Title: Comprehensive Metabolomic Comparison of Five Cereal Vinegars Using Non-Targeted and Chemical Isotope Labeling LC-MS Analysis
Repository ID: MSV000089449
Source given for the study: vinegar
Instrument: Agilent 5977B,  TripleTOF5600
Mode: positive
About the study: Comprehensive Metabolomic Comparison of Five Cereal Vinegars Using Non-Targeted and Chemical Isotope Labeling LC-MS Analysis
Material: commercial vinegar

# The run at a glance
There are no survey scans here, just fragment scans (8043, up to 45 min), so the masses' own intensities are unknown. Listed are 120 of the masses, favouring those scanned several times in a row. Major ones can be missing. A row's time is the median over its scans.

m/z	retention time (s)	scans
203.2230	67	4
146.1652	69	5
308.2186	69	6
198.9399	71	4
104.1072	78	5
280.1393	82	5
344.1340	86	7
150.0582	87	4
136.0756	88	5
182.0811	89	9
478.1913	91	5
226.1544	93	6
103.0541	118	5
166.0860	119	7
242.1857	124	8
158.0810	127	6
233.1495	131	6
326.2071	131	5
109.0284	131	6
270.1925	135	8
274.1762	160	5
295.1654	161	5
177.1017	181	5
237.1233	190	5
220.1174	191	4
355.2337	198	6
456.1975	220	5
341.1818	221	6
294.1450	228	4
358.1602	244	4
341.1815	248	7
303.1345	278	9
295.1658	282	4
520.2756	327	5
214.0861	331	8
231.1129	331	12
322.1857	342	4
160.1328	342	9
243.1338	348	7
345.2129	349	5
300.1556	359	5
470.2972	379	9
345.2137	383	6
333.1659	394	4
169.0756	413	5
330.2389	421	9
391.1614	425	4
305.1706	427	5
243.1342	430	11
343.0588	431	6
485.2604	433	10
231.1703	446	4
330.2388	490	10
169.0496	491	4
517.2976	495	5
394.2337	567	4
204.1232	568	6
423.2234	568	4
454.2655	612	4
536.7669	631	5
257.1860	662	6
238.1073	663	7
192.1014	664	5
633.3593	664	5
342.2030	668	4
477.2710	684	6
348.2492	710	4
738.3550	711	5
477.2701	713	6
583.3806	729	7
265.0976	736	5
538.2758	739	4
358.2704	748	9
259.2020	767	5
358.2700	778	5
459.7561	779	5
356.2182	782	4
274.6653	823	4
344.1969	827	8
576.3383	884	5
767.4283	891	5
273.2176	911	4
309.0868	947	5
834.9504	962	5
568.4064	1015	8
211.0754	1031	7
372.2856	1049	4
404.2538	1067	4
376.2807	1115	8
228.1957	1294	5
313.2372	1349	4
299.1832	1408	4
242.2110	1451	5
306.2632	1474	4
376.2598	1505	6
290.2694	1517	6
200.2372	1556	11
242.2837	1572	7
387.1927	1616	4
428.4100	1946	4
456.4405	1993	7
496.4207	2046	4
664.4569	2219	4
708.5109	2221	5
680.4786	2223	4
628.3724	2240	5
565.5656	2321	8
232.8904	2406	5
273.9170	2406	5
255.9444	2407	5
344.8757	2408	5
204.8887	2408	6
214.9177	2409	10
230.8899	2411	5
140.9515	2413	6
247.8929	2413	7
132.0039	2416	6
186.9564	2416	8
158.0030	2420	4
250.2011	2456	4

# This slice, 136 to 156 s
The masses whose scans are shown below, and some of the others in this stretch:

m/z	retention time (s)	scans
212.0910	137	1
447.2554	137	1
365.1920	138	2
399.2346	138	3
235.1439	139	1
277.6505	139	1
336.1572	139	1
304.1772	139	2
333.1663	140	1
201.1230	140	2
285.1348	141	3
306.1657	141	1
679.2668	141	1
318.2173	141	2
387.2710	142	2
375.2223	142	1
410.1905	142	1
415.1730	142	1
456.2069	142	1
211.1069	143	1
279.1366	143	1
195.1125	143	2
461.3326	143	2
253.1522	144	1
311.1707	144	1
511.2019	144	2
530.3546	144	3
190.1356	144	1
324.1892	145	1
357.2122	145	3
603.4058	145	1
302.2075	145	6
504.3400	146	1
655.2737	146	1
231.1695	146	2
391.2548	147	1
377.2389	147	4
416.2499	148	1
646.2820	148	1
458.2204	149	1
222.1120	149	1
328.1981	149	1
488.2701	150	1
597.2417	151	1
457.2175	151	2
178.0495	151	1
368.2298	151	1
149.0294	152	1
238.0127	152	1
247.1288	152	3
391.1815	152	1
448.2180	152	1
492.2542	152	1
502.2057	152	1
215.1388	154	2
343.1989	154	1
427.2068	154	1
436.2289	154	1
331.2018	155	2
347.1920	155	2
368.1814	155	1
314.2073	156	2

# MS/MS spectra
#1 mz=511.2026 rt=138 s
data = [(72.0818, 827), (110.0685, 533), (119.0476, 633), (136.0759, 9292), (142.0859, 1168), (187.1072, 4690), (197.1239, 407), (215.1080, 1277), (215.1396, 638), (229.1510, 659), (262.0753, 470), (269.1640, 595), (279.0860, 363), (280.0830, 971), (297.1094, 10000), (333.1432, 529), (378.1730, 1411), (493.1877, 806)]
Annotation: Likely formula C22H30N4O10 ([M+H]+, ion C22H31N4O10+). Estimated probability 0.96. Class: Polypeptides.
Candidates for C22H30N4O10 [M+H]+, with the chance of each:
  CC(C)C(NC(=O)C(N)CC(=O)O)C(=O)NC(Cc1ccc(O)cc1)C(=O)NC(CC(=O)O)C(=O)O (in silico) (13%)
  not listed (87%)
Peaks:
  72.0818 C4H10N+
  136.0759 C8H10NO+
  142.0859 C7H12NO2+
  187.1072 C8H15N2O3+
  197.1239 C5H17N4O4+
  215.1080 C14H15O2+
  215.1396 C10H19N2O3+
  269.1640 C17H21N2O+
  280.0830 C13H14NO6+
  297.1094 C13H17N2O6+

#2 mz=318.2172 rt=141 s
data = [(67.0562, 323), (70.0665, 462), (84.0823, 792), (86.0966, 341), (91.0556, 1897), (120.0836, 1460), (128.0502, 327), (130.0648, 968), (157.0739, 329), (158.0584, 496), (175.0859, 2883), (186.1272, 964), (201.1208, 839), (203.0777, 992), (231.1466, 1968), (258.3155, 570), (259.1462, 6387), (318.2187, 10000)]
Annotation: Fragments with one fitting formula: 130.0648 C9H8N+, 128.0502 C9H6N+, 86.0966 C5H12N+. Commonly read as 130.0648 (indole methylene), though other structures fit. No confident formula. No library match.

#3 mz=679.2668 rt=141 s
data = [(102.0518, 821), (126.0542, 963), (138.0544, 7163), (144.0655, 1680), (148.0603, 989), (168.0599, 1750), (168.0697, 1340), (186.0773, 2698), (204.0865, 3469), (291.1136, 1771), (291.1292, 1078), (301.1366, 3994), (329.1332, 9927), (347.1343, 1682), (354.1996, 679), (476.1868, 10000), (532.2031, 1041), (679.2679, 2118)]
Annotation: Likely (NAG)(anNAM)-Ae, CC(=O)NC1C(OC2C3COC(O3)C(NC(C)=O)C2OC(C)C(=O)NC(C)C(=O)NC(CCC(=O)O)C(=O)O)OC(CO)C(O)C1O or a close isomer (C27H42N4O16, [M+H]+). Estimated probability 0.82. Class: Carboxylic acids and derivatives.
Candidates, with the chance of each:
  (NAG)(anNAM)-Ae, CC(=O)NC1C(OC2C3COC(O3)C(NC(C)=O)C2OC(C)C(=O)NC(C)C(=O)NC(CCC(=O)O)C(=O)O)OC(CO)C(O)C1O as [M+H]+ (49%)
  (NAG)(NAM)-Ae, CC(=O)NC1C(OC2C(CO)OC(O)C(NC(C)=O)C2OC(C)C(=O)NC(C)C(=O)NC(CCC(=O)O)C(=O)O)OC(CO)C(O)C1O as [M+H-H2O]+ (4%)
  not listed (47%)
Peaks:
  138.0544 C7H8NO2+
  144.0655 C6H10NO3+
  148.0603 C5H10NO4+
  186.0773 C8H12NO4+
  204.0865 C8H14NO5+
  291.1292 C10H19N4O6+
  301.1366 C8H21N4O8+
  476.1868 C19H30N3O11+
  532.2031 C23H34NO13+
  679.2679 C27H43N4O16+ (precursor)

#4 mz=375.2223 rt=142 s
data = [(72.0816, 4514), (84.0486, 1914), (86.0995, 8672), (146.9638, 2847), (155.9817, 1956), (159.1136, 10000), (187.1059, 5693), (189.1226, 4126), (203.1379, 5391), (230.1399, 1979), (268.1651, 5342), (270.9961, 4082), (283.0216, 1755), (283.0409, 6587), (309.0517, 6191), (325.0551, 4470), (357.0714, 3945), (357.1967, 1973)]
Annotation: Fragments with one fitting formula: 72.0816 C4H10N+. No confident formula. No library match.

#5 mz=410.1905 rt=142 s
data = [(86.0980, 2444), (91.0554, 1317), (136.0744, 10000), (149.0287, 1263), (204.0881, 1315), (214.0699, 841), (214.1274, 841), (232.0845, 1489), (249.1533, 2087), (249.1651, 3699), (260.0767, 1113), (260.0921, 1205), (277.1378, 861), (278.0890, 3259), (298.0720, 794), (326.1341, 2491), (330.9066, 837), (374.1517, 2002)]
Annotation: Ion formula probably C19H28N3O7+.

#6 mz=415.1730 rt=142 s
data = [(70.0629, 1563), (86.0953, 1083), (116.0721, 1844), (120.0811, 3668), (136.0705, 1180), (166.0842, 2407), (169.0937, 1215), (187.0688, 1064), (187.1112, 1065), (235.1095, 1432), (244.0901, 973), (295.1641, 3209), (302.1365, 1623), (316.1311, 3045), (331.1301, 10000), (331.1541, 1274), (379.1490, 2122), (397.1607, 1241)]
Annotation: Mass differences fit C6H12O6 to 235.1095. Fragments with one fitting formula: 120.0811 C8H10N+. Commonly read as 120.0811 (phenylalanine immonium), though other structures fit. No confident formula. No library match.

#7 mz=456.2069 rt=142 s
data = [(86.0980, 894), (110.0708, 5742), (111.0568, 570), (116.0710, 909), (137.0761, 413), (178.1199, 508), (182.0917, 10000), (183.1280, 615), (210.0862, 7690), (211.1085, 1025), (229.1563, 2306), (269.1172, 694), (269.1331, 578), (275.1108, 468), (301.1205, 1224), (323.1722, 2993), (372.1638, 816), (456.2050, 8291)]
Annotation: Fragments with one fitting formula: 116.0710 C5H10NO2+, 110.0708 C5H8N3+. Commonly read as 110.0708 (histidine immonium), though other structures fit. No confident formula. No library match.

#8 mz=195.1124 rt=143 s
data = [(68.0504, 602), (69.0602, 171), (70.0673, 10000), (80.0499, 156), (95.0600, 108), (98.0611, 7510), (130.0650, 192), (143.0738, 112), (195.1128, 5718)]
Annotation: The ion is C10H15N2O2+.

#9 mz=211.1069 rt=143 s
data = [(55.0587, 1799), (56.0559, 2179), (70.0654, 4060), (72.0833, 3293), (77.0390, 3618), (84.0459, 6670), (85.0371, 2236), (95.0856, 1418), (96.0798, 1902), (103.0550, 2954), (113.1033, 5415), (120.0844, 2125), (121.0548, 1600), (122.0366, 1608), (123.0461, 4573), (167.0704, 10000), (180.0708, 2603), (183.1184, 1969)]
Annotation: Ion formula probably C10H15N2O3+. Possibly formed in the source.

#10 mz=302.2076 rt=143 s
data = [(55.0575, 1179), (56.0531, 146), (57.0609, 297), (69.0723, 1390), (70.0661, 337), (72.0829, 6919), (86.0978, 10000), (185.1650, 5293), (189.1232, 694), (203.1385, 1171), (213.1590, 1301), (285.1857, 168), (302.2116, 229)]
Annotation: The ion is C14H28N3O4+. A better scan would help confirm this.

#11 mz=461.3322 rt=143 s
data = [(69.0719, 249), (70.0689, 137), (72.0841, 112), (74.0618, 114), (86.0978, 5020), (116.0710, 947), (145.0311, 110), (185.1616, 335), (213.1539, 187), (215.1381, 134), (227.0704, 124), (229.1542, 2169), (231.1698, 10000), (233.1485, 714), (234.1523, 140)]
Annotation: Likely formula C11H22N2O3 ([2M+H]+, ion C22H45N4O6+). This ion alone may not settle the call. Estimated probability 0.73.
Peaks:
  116.0710 C5H10NO2+
  229.1542 C11H21N2O3+
  231.1698 C11H23N2O3+

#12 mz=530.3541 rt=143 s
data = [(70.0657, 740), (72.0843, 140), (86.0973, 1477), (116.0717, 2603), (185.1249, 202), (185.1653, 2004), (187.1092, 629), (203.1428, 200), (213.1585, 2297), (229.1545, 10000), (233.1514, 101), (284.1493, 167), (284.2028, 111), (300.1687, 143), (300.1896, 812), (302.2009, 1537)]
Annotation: Fragments with one fitting formula: 116.0717 C5H10NO2+, 86.0973 C5H12N+, 70.0657 C4H8N+. No confident formula. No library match.

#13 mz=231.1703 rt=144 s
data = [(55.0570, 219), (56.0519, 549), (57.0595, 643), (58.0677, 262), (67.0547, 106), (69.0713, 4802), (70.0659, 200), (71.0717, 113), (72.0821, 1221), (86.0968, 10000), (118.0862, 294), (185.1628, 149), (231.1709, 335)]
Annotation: Appears at about the same time as scan 11, and together they fit one molecule, C11H22N2O3, as [2M+H]+ there and [M+H]+ here. [M+H]+ of C11H22N2O3; a weak lead is H-Ile-Val-OH, CCC(C)C(N)C(=O)NC(C(=O)O)C(C)C or something close to it. Estimated probability 0.55. Class: Carboxylic acids and derivatives. A better scan would help confirm this.
Candidates for C11H22N2O3 [M+H]+, with the chance of each:
  H-Ile-Val-OH, CCC(C)C(N)C(=O)NC(C(=O)O)C(C)C (10%)
  Leucylvaline, CC(C)CC(N)C(=O)NC(C(=O)O)C(C)C (8%)
  not listed (82%)
Peaks:
  86.0968 C5H12N+
  231.1709 C11H23N2O3+ (precursor)

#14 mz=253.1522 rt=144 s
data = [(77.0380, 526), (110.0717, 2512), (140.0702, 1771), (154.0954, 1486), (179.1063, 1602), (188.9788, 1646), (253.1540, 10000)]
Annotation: Elutes with scan 13, and the two masses fit one molecule, C11H22N2O3, as [M+H]+ there and [M+Na]+ here. So this ion is probably C11H22N2NaO3+.

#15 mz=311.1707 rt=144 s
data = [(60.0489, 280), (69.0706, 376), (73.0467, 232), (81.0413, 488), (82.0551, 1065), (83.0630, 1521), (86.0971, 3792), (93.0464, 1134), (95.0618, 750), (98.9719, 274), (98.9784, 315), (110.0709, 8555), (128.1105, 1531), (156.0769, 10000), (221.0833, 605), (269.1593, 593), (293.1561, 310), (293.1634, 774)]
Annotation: Fragments with one fitting formula: 156.0769 C6H10N3O2+, 110.0709 C5H8N3+, 86.0971 C5H12N+. Commonly read as 110.0709 (histidine immonium), 86.0971 (leucine or isoleucine immonium), though other structures fit. Tentative formulas, best first: C14H23N4O4+, score 0.41. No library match.

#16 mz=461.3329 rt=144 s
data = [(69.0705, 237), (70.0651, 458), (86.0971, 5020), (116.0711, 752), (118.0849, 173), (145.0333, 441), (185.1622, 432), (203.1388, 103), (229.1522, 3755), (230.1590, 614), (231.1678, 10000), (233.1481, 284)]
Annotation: Appears at about the same time as scan 13, and the two masses fit one molecule, C11H22N2O3, as [M+H]+ there and [2M+H]+ here. The ion is then C22H45N4O6+.

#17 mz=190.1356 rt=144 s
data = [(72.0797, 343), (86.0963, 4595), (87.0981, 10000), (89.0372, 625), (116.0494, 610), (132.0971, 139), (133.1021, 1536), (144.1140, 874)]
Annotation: Fragments with one fitting formula: 133.1021 C10H13+, 116.0494 C8H6N+, 86.0963 C5H12N+. Commonly read as 86.0963 (leucine or isoleucine immonium), though other structures fit. No confident formula. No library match.

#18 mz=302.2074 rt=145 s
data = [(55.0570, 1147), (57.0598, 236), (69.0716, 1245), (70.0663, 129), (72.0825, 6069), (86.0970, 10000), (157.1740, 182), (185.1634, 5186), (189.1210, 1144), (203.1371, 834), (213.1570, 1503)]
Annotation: The ion is C14H28N3O4+. A better scan would help confirm this.

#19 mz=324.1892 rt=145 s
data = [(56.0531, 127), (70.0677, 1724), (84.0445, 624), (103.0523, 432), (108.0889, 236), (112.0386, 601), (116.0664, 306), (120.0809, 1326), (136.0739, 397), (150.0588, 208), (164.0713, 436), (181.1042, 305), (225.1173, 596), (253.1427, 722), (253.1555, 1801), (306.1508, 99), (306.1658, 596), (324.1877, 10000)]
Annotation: Fragments with one fitting formula: 120.0809 C8H10N+, 84.0445 C4H6NO+. Commonly read as 120.0809 (phenylalanine immonium), 84.0445 (glutamate or glutamine fragment), though other structures fit. No confident formula. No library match.

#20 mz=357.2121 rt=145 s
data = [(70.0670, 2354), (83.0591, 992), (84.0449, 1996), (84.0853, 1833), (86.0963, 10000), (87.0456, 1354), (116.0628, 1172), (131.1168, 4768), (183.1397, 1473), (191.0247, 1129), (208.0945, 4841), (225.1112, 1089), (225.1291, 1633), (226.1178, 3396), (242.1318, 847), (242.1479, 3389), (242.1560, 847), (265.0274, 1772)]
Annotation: The ion is C16H29N4O5+. A better scan would help confirm this.

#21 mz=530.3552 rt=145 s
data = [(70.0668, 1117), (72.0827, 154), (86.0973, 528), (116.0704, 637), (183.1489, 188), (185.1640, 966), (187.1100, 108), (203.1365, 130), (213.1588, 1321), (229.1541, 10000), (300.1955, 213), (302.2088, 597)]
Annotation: Fragments with one fitting formula: 116.0704 C5H10NO2+, 86.0973 C5H12N+. No confident formula. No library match.

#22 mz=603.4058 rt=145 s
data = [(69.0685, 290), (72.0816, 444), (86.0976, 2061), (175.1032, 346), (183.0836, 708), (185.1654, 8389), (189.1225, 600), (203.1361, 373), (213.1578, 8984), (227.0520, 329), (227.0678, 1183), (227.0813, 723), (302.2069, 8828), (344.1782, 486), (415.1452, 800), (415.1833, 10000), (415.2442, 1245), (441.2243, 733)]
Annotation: The ion is C28H55N6O8+. Estimated probability 0.99.
Peaks:
  72.0816 C4H10N+
  86.0976 C5H12N+
  185.1654 C10H21N2O+
  227.0813 C13H11N2O2+
  302.2069 C14H28N3O4+
  344.1782 C10H26N5O8+
  415.2442 C20H35N2O7+

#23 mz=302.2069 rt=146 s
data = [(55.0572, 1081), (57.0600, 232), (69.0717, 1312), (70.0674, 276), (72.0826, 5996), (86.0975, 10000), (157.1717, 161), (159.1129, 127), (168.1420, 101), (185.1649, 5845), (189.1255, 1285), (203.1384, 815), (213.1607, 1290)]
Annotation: Likely formula C14H27N3O4 ([M+H]+, ion C14H28N3O4+). A better scan would help confirm this. Estimated probability 0.90.
Candidates for C14H27N3O4 [M+H]+, with the chance of each:
  CC(=O)NC(CC(C)C)C(=O)NC(CCCCN)C(=O)O (10%)
  CCC(C)C(NC(C)=O)C(=O)NC(CCCCN)C(=O)O (in silico) (4%)
  not listed (86%)
Peaks:
  86.0975 C5H12N+
  185.1649 C10H21N2O+
  189.1255 C11H15N3+•
  203.1384 C9H19N2O3+ (loss of C5H9NO)
  213.1607 C11H21N2O2+ (loss of C3H7NO2)

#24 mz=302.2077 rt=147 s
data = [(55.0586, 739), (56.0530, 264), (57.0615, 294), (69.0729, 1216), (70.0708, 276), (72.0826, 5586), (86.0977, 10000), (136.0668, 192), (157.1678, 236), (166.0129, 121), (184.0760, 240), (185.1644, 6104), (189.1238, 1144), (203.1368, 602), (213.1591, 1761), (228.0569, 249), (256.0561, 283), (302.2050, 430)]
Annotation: The ion is C14H28N3O4+. A better scan would help confirm this.

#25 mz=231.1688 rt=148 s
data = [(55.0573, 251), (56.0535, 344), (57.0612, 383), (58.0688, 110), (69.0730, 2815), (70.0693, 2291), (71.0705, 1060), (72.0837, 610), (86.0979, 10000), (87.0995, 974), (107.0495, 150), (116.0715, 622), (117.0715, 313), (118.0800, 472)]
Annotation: Comes out with scan 11, and together they fit one molecule, C11H22N2O3, as [2M+H]+ there and [M+H]+ here. That would make the ion C11H23N2O3+.

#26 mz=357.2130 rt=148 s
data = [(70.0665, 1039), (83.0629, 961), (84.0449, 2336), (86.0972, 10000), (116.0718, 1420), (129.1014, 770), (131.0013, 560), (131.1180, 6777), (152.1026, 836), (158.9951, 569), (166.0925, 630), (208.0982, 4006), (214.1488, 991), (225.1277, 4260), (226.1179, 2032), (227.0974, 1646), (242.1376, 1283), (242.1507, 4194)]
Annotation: [M+H]+ of C16H28N4O5; a weak lead is Ile-Gln-Pro, CCC(C)C(N)C(=O)NC(CCC(N)=O)C(=O)N1CCCC1C(=O)O or something close to it. Estimated probability 0.50. Class: Carboxylic acids and derivatives.
Peaks:
  84.0449 C4H6NO+
  86.0972 C5H12N+
  131.1180 C6H15N2O+
  152.1026 C4H14N3O3+
  208.0982 C11H14NO3+
  226.1179 C10H16N3O3+
  242.1376 C10H18N4O3+•
  242.1507 C11H20N3O3+

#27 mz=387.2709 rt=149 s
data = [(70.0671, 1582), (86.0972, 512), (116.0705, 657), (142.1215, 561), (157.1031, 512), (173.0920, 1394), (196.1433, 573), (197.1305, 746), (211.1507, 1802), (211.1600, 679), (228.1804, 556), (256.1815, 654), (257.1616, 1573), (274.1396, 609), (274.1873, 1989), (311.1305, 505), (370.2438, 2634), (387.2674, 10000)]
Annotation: Tentative formulas, best first: C17H35N6O4+, score 0.76. The first would be C17H34N6O4 as [M+H]+. Assuming C17H35N6O4+: fragments: 370.2438 C17H32N5O4+, 274.1873 C11H24N5O3+, 257.1616 C11H21N4O3+, 256.1815 C16H22N3+, 173.0920 C7H13N2O3+, 116.0705 C5H10NO2+, 86.0972 C5H12N+. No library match. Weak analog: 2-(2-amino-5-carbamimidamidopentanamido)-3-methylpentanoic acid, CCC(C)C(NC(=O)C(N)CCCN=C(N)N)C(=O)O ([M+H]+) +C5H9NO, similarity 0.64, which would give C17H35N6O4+.

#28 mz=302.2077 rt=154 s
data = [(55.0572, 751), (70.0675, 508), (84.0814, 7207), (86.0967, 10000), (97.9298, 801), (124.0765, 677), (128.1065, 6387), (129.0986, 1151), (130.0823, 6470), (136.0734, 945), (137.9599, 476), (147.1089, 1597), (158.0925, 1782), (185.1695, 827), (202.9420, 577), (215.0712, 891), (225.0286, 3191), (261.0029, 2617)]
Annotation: Likely formula C14H27N3O4 ([M+H]+, ion C14H28N3O4+). A better scan would help confirm this. Estimated probability 0.76.
Candidates for C14H27N3O4 [M+H]+, with the chance of each:
  Ile-Val-Ala, CCC(C)C(N)C(=O)NC(C(=O)NC(C)C(=O)O)C(C)C (17%)
  Val-Ile-Ala, CCC(C)C(NC(=O)C(N)C(C)C)C(=O)NC(C)C(=O)O (3%)
  not listed (80%)
Peaks:
  84.0814 C5H10N+
  86.0967 C5H12N+
  124.0765 C7H10NO+
  128.1065 C7H14NO+
  158.0925 C6H12N3O2+

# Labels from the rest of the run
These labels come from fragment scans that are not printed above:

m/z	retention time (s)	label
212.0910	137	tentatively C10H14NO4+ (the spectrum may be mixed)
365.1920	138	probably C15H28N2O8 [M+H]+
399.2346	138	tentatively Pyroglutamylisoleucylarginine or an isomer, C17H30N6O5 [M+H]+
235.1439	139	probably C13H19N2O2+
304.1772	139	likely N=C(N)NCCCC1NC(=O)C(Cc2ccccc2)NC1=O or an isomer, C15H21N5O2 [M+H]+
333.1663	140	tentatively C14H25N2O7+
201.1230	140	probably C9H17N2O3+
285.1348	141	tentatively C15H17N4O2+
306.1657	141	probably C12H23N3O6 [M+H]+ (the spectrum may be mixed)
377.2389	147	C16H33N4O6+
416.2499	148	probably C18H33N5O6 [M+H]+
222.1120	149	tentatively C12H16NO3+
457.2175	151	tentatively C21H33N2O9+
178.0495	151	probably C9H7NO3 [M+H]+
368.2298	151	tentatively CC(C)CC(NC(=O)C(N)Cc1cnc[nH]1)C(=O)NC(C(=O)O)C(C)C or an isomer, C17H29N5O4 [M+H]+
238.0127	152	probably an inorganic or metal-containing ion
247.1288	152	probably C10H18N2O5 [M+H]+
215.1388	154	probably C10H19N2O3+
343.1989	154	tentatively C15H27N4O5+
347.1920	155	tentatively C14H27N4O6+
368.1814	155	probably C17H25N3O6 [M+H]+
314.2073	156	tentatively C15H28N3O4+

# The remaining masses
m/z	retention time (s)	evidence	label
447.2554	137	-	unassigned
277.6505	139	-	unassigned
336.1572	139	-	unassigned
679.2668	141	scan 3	likely (NAG)(anNAM)-Ae or an isomer, C27H42N4O16 [M+H]+
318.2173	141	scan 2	unassigned
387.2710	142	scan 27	unassigned
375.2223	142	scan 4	unassigned
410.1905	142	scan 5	tentatively C19H28N3O7+
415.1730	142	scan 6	unassigned
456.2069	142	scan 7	unassigned
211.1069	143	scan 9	tentatively C10H15N2O3+
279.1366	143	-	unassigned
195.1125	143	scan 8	probably C10H15N2O2+
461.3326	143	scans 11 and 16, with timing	probably [2M+H]+ of the molecule that gives 231.1695 (tentatively H-Ile-Val-OH or an isomer)
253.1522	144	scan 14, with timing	probably [M+Na]+ of the molecule that gives 231.1695 (tentatively H-Ile-Val-OH or an isomer)
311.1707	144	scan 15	unassigned
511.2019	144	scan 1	probably C22H30N4O10 [M+H]+
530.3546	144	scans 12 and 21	unassigned
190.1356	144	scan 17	unassigned
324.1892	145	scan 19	unassigned
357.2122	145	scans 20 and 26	tentatively Ile-Gln-Pro or an isomer, C16H28N4O5 [M+H]+
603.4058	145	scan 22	C28H55N6O8+
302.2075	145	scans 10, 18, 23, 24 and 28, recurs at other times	probably C14H27N3O4 [M+H]+ (perhaps background, or a peak's tail)
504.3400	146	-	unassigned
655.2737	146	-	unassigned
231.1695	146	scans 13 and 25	tentatively H-Ile-Val-OH or an isomer, C11H22N2O3 [M+H]+
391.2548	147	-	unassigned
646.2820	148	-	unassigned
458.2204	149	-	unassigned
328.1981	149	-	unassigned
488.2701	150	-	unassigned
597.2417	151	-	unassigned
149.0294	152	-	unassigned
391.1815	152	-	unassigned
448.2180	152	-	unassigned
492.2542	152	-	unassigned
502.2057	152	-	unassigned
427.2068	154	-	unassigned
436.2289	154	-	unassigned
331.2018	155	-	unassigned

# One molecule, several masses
- At 146 s, 3 masses probably come from one molecule, tentatively H-Ile-Val-OH or an isomer (C11H22N2O3): 231.1695 [M+H]+, 253.1522 [M+Na]+ and 461.3326 [2M+H]+.